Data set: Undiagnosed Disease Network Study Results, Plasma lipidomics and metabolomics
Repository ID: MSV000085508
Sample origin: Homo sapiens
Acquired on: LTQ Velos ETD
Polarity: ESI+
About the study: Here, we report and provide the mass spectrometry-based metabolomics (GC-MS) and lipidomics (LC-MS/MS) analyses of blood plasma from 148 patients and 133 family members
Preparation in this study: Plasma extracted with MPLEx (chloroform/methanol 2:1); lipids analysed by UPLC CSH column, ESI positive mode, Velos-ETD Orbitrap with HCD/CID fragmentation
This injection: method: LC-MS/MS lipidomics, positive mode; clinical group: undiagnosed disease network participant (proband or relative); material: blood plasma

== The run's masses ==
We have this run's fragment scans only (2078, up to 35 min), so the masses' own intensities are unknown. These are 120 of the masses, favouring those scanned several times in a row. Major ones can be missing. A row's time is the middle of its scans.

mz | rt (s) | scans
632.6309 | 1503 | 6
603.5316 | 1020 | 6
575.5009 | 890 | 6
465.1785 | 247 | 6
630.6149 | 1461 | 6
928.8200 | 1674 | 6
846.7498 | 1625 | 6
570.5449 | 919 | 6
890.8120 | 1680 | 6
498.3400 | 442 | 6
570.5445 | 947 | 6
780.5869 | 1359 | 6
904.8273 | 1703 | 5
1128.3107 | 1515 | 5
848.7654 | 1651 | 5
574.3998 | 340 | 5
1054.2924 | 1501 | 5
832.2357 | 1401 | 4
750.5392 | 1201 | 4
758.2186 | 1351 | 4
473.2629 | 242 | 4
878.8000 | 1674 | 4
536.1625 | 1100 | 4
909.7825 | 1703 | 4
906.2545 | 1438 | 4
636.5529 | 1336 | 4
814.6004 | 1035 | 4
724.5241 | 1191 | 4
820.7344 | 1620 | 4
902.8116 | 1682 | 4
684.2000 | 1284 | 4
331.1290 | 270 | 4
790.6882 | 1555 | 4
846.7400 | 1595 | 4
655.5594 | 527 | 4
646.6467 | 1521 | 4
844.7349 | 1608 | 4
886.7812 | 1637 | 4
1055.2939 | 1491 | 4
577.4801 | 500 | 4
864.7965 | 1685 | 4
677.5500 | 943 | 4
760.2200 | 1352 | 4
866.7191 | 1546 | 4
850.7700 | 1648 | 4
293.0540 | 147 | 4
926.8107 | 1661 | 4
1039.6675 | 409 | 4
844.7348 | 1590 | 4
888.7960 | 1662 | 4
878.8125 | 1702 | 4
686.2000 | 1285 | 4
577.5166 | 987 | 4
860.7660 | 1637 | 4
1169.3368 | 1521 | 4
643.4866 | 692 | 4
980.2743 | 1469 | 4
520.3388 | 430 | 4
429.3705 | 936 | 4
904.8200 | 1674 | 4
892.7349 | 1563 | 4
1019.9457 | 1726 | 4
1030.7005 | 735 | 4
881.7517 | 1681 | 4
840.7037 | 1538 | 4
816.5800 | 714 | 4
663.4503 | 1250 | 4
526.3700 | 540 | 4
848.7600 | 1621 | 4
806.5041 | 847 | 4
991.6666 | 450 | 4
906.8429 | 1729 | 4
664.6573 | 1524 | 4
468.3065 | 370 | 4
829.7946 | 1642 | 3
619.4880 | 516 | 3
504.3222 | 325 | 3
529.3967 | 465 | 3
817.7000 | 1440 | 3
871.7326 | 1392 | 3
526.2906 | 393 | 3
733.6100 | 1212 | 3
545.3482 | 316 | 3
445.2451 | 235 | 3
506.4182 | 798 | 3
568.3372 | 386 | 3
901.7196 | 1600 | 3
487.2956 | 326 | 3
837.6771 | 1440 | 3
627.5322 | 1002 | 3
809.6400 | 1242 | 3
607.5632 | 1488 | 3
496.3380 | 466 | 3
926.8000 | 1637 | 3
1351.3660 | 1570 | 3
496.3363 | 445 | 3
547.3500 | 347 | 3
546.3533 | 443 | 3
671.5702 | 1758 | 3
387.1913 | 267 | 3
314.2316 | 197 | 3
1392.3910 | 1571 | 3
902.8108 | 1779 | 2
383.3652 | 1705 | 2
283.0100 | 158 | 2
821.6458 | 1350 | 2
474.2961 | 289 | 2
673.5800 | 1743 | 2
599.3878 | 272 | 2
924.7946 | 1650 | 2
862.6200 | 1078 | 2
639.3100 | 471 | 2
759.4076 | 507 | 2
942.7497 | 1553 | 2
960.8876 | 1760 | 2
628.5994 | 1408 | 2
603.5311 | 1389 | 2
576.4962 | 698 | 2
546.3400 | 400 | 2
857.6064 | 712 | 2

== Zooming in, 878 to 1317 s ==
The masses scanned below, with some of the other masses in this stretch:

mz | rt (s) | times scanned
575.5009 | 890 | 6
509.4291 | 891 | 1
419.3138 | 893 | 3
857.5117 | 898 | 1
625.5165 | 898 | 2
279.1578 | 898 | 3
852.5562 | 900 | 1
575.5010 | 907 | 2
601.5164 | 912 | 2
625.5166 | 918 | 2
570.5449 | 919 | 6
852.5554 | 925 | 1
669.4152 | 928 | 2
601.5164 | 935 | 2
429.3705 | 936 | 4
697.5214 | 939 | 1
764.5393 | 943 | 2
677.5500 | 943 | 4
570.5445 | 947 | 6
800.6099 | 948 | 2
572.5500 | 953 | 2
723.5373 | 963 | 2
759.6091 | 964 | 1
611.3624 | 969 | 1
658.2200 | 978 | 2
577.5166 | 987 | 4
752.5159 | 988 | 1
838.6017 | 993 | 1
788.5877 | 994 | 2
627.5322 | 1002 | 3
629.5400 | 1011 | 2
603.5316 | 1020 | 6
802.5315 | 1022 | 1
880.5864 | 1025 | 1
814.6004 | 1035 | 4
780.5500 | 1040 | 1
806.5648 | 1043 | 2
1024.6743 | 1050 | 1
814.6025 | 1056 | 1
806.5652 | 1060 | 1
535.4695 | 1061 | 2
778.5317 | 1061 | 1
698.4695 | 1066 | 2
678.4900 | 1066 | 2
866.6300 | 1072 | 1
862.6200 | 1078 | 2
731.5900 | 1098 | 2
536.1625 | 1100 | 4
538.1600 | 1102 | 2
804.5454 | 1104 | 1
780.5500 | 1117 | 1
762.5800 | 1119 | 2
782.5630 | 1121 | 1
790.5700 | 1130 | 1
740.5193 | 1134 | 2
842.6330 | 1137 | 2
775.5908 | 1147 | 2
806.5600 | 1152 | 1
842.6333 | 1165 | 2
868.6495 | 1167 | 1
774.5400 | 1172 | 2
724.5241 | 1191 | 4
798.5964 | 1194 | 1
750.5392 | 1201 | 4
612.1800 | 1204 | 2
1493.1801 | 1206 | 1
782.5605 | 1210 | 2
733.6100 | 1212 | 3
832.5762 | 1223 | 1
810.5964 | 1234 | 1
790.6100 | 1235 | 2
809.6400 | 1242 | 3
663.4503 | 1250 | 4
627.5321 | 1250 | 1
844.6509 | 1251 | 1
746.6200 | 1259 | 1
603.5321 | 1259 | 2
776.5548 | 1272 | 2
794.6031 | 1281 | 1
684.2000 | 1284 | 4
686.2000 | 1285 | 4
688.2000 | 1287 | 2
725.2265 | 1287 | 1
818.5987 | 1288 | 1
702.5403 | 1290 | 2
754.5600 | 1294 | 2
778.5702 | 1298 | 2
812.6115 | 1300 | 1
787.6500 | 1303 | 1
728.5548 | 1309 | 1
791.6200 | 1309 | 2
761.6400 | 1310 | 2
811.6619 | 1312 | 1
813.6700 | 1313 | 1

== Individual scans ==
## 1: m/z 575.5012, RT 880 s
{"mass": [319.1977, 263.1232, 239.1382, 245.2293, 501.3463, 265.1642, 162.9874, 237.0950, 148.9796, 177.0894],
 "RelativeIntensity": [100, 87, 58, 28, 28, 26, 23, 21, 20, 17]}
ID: The ion is C37H67O4+. This scan alone may not settle the call. Much of the strong signal is not assigned to this ion.

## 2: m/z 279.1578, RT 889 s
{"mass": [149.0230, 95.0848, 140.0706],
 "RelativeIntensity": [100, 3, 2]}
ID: C16H23O4+; most likely C16H22O4 as [M+H]+. No structure assigned. Confidence 0.78.
Chance of each structure for C16H22O4 [M+H]+:
  Dibutyl phthalate, CCCCOC(=O)c1ccccc1C(=O)OCCCC (0.27)
  Octyl hydrogen phthalate, CCCCCCCCOC(=O)c1ccccc1C(=O)O (0.06)
  Diisobutyl phthalate, CC(C)COC(=O)c1ccccc1C(=O)OCC(C)C (0.06)
  other (0.61)
Assigned peaks:
  149.0230 C8H5O3+ (loss of C8H18O)

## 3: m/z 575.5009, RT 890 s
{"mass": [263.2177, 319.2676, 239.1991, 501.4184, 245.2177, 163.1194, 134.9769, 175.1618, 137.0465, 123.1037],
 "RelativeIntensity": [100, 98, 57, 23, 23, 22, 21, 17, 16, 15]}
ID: The ion is C37H67O4+. This scan alone may not settle the call. Much of the strong signal is not assigned to this ion.

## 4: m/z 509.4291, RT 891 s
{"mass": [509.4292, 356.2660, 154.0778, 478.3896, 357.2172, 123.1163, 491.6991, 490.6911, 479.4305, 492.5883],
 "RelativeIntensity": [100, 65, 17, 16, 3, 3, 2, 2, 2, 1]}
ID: Losses from the precursor: CH5N to 478.3896. Candidate ion formulas, none certain: C30H57N2O4+, score 0.44.

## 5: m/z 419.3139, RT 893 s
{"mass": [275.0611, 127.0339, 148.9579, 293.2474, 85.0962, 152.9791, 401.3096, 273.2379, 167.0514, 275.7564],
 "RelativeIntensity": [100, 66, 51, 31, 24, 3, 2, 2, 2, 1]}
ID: C26H43O4+; most likely C26H42O4 as [M+H]+. No structure assigned. Much of the strong signal is not assigned to this ion.

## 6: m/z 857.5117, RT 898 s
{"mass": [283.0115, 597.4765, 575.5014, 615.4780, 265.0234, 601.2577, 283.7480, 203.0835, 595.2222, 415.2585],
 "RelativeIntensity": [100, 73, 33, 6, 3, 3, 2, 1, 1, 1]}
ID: C43H79NaO13P+; most likely C43H79O13P as [M+Na]+. No structure assigned. Confidence 0.94.

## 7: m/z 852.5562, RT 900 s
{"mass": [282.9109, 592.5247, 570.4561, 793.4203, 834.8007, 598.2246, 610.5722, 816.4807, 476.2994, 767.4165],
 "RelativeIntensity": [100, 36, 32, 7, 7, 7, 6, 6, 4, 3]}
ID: Appears at about the same time as scan 6, and the two masses fit one molecule, C43H79O13P, as [M+Na]+ there and [M+NH4]+ here. Lipid PI 34:2 (C43H79O13P, [M+NH4]+); chains and positions are not fixed. This ion alone may not settle the call. Confidence 0.92.

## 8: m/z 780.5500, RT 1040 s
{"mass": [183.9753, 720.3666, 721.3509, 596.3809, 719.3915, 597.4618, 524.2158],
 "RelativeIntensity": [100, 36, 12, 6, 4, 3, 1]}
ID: Tentative composition C44H79NO8P+. Confidence 0.75.

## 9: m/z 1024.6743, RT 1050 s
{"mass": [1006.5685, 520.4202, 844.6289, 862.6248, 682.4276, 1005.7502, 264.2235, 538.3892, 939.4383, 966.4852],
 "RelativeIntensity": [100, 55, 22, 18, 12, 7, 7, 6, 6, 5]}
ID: The ion is C52H98NO18+. This scan alone may not settle the call. Much of the strong signal is not assigned to this ion.

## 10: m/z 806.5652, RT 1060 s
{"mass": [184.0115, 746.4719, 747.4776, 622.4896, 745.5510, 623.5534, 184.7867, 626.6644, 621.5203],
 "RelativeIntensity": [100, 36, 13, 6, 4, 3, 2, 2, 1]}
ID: Tentative composition C46H81NO8P+. This scan alone may not settle the call.

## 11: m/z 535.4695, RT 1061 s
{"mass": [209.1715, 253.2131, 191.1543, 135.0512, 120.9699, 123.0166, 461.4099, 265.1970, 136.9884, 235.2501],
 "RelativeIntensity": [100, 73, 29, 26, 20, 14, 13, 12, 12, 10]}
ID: The ion is C34H63O4+. This scan alone may not settle the call. Much of the strong signal is not assigned to this ion.

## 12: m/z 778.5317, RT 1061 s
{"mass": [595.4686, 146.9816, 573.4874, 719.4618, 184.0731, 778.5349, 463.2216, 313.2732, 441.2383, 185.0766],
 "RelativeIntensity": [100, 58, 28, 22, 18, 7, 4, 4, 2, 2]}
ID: Tentative composition C42H78NNaO8P+. Confidence 0.51. Likely class: Glycerophospholipids.
Assigned peaks:
  778.5349 C42H78NNaO8P+ precursor
  719.4618 C39H69NaO8P+ (loss of C3H9N)
  573.4874 C37H65O4+
  463.2216 C23H37NaO6P+
  146.9816 C2H5NaO4P+

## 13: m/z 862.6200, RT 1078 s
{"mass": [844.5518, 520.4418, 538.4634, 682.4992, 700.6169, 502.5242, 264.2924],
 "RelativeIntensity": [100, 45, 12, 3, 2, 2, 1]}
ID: The ion is C46H88NO13+. This scan alone may not settle the call. Much of the strong signal is not assigned to this ion.

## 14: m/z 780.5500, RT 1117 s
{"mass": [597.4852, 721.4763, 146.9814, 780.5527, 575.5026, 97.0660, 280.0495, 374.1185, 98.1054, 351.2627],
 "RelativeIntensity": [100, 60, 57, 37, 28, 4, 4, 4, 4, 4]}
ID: C42H80NNaO8P+; most likely C42H80NO8P as [M+Na]+. No structure assigned. Confidence 0.81.
Assigned peaks:
  780.5527 C42H80NNaO8P+ precursor
  721.4763 C39H71NaO8P+ (loss of C3H9N)
  575.5026 C37H67O4+
  146.9814 C2H5NaO4P+

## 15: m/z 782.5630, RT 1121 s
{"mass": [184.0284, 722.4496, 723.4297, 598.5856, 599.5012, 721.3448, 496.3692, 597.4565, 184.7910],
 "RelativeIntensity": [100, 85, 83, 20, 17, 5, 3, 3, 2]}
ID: Tentative composition C44H81NO8P+. This scan alone may not settle the call. Much of the strong signal is not assigned to this ion.

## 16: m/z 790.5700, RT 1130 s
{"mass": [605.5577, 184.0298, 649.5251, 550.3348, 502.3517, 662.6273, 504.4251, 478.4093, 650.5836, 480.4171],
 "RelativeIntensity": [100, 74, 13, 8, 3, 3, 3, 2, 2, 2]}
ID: Tentative composition C46H81NO7P+. This scan alone may not settle the call.

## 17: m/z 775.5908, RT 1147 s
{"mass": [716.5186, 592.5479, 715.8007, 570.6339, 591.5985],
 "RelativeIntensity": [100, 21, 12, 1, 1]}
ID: Tentatively the lipid PC O-34:3;O (C42H80NO8P, [M+NH4]+). This ion alone may not settle the call. Confidence 0.70.
Assigned peaks:
  716.5186 C39H75NO8P+ (loss of C3H9N)

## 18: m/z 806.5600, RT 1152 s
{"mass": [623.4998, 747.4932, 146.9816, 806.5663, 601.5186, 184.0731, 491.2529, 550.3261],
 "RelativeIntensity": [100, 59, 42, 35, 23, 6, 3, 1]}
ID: Likely the lipid PC 36:3 (C44H82NO8P, [M+Na]+). Confidence 0.84.
Assigned peaks:
  806.5663 C44H82NNaO8P+ precursor
  747.4932 C41H73NaO8P+ (loss of C3H9N)
  601.5186 C39H69O4+
  146.9816 C2H5NaO4P+

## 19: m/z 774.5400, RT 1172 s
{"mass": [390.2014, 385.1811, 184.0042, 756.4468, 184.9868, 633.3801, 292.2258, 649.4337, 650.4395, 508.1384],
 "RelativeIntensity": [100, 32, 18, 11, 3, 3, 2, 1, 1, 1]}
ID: The ion is C45H77NO7P+. This scan alone may not settle the call. Confidence 0.97.
Assigned peaks:
  390.2014 C18H33NO6P+

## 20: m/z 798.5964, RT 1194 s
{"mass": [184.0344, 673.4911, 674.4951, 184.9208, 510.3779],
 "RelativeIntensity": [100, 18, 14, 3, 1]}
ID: Tentative composition C45H85NO8P+. This scan alone may not settle the call.

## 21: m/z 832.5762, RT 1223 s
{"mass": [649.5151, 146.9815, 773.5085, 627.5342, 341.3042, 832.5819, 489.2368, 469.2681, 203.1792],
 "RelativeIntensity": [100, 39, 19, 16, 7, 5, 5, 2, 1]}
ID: Tentatively the lipid PC 38:4 (C46H84NO8P, [M+Na]+). Confidence 0.50.
Assigned peaks:
  832.5819 C46H84NNaO8P+ precursor
  773.5085 C43H75NaO8P+ (loss of C3H9N)
  627.5342 C41H71O4+
  489.2368 C25H39NaO6P+
  341.3042 C21H41O3+
  146.9815 C2H5NaO4P+

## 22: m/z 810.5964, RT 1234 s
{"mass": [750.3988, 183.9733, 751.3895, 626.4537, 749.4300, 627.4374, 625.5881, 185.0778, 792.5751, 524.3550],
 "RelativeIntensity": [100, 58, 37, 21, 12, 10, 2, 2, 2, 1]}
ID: Tentative composition C46H85NO8P+. This scan alone may not settle the call. Much of the strong signal is not assigned to this ion.

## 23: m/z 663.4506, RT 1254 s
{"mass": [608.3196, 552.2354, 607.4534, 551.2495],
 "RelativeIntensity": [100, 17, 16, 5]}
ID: The ion is C42H64O4P+. This scan alone may not settle the call. Much of the strong signal is not assigned to this ion.

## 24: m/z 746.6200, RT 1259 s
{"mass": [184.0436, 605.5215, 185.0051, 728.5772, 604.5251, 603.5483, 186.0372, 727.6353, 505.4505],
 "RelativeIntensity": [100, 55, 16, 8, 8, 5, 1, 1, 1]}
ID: Tentative composition C42H86N2O6P+. The selected precursor is its M+1 isotope peak. Confidence 0.54.

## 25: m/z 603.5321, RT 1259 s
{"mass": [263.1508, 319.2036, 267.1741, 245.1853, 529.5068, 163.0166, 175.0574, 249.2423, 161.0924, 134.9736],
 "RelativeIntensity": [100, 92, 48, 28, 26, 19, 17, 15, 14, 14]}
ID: The ion is C39H71O4+. This scan alone may not settle the call.

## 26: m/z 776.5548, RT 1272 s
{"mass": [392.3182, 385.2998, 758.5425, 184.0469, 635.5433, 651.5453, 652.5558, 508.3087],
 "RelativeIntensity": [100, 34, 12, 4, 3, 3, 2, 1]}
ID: The ion is C45H79NO7P+. This scan alone may not settle the call. Confidence 0.97.

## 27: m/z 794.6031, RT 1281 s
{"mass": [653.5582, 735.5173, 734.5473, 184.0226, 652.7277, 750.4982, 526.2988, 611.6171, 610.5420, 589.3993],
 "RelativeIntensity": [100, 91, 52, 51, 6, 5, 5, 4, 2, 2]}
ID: Tentative composition C46H85NO7P+. This scan alone may not settle the call.

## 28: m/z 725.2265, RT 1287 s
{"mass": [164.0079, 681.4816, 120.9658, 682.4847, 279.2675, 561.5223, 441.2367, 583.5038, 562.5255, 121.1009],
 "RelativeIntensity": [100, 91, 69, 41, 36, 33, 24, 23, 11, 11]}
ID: Tentative composition C33H41O18+. This scan alone may not settle the call. Much of the strong signal is not assigned to this ion.

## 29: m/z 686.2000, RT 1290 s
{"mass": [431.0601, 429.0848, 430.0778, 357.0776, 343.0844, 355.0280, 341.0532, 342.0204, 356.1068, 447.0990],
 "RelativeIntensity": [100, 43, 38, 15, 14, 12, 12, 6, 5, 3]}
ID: Reads as siloxane background ion. This scan alone may not settle the call. Confidence 0.93.

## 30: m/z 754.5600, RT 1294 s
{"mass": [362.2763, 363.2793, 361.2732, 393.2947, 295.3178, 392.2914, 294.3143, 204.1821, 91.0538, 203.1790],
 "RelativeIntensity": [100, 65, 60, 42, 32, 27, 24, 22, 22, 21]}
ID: By mass alone: 91.0538 C7H7+. Often a marker: 91.0538 (benzyl or tropylium); isomers are possible.

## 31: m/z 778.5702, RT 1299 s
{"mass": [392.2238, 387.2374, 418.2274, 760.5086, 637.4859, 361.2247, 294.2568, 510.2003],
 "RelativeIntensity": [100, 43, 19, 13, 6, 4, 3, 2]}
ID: The ion is C45H81NO7P+. This scan alone may not settle the call. Confidence 0.97.

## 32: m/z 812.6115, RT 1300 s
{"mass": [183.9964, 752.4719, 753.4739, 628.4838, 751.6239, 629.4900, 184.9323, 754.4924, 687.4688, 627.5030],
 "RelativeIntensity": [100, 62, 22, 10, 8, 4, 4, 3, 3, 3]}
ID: Tentative composition C46H87NO8P+.

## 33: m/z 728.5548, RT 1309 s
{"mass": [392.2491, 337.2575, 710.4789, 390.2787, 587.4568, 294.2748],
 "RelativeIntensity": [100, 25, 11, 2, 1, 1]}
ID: Tentative composition C41H79NO7P+. This scan alone may not settle the call. Confidence 0.84.

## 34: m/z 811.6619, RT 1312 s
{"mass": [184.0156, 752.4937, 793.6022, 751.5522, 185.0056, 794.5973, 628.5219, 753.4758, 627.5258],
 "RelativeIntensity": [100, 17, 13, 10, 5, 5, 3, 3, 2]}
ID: Likely the lipid SM 42:3;O2 (C47H91N2O6P, [M+H]+). This scan alone may not settle the call. Confidence 0.76.
Assigned peaks:
  184.0156 C7H7NO3P+

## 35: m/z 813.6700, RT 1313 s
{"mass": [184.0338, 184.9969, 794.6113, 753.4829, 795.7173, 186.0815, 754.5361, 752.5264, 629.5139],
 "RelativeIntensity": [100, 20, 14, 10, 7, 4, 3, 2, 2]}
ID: Tentative composition C47H92N2O6P+. The selected precursor is its M+2 isotope peak.

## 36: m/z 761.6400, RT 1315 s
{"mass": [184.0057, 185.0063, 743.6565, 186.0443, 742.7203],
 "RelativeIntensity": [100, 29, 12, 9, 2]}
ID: Tentative composition C43H88N2O6P+. The selected precursor is its M+2 isotope peak.

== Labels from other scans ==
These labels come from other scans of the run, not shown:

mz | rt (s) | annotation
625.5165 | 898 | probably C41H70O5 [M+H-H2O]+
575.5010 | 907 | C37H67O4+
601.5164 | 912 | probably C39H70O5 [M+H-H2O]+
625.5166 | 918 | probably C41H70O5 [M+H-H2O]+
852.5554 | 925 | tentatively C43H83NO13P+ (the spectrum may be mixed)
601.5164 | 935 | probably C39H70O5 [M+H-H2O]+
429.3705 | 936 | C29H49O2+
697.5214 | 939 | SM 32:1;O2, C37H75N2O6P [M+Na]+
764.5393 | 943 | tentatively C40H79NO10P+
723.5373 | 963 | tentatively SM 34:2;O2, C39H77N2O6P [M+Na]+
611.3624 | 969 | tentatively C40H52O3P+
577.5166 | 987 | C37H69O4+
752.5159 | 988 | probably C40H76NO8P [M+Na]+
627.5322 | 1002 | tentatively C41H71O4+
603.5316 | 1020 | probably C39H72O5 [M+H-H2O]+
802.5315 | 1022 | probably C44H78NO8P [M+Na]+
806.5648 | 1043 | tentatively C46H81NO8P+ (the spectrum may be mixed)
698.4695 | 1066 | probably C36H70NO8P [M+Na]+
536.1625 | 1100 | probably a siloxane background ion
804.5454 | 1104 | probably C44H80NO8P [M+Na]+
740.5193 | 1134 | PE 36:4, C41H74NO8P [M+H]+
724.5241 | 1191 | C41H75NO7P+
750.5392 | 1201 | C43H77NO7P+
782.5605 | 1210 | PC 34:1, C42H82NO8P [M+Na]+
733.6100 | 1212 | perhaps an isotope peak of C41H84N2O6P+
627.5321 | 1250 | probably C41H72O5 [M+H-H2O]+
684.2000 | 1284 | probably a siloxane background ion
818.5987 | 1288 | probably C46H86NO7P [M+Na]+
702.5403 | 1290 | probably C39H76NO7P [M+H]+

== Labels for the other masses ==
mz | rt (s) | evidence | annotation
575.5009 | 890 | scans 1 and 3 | probably C37H67O4+ (the spectrum may be mixed)
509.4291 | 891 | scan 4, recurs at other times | unknown (perhaps background, or a peak's tail)
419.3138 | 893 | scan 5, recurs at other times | probably C26H42O4 [M+H]+ (the spectrum may be mixed) (perhaps background, or a peak's tail)
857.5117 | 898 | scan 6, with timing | probably [M+Na]+ of the molecule that gives 852.5562 (likely PI 34:2)
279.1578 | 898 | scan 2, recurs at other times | probably C16H22O4 [M+H]+ (perhaps background, or a peak's tail)
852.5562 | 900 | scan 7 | likely PI 34:2, C43H79O13P [M+NH4]+
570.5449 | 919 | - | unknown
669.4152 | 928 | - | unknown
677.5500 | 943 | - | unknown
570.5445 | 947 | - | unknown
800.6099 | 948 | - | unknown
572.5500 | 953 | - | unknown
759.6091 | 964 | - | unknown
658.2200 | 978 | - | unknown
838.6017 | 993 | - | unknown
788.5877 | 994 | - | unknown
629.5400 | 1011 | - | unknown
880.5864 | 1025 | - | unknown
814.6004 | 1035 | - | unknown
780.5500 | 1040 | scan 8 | tentatively C44H79NO8P+
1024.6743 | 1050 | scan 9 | probably C52H98NO18+ (the spectrum may be mixed)
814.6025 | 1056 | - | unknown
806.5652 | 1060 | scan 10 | tentatively C46H81NO8P+
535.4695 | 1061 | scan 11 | probably C34H63O4+ (the spectrum may be mixed)
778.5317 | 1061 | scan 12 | tentatively C42H78NNaO8P+
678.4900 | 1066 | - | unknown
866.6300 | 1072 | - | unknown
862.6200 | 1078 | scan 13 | probably C46H88NO13+ (the spectrum may be mixed)
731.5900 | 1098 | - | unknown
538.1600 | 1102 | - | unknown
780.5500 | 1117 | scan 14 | probably C42H80NO8P [M+Na]+
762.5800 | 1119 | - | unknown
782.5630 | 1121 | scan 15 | tentatively C44H81NO8P+ (the spectrum may be mixed)
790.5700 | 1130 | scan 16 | tentatively C46H81NO7P+
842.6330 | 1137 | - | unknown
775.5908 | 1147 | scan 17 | tentatively PC O-34:3;O, C42H80NO8P [M+NH4]+
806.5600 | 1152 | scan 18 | likely PC 36:3, C44H82NO8P [M+Na]+
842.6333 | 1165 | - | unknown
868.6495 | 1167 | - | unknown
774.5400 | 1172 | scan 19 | probably C45H77NO7P+
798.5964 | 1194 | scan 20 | tentatively C45H85NO8P+
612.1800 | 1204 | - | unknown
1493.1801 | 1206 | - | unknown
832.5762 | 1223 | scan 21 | tentatively PC 38:4, C46H84NO8P [M+Na]+
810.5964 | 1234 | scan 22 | tentatively C46H85NO8P+ (the spectrum may be mixed)
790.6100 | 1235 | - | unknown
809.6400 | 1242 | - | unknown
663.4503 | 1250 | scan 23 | probably C42H64O4P+ (the spectrum may be mixed)
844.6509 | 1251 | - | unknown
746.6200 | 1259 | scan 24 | perhaps an isotope peak of C42H86N2O6P+
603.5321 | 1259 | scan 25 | probably C39H71O4+
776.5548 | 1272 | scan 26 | probably C45H79NO7P+
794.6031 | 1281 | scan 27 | tentatively C46H85NO7P+
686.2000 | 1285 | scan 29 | probably a siloxane background ion
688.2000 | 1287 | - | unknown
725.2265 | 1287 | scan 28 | tentatively C33H41O18+ (the spectrum may be mixed)
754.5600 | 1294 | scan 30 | unknown
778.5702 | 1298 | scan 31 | probably C45H81NO7P+
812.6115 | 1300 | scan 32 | tentatively C46H87NO8P+
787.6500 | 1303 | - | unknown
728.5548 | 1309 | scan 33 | tentatively C41H79NO7P+
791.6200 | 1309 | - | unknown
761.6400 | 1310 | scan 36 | perhaps an isotope peak of C43H88N2O6P+
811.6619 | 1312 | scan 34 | likely SM 42:3;O2, C47H91N2O6P [M+H]+
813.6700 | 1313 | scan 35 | perhaps an isotope peak of C47H92N2O6P+

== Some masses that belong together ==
- At 900 s, 2 masses probably come from one molecule, likely PI 34:2 (C43H79O13P): 852.5562 [M+NH4]+ and 857.5117 [M+Na]+.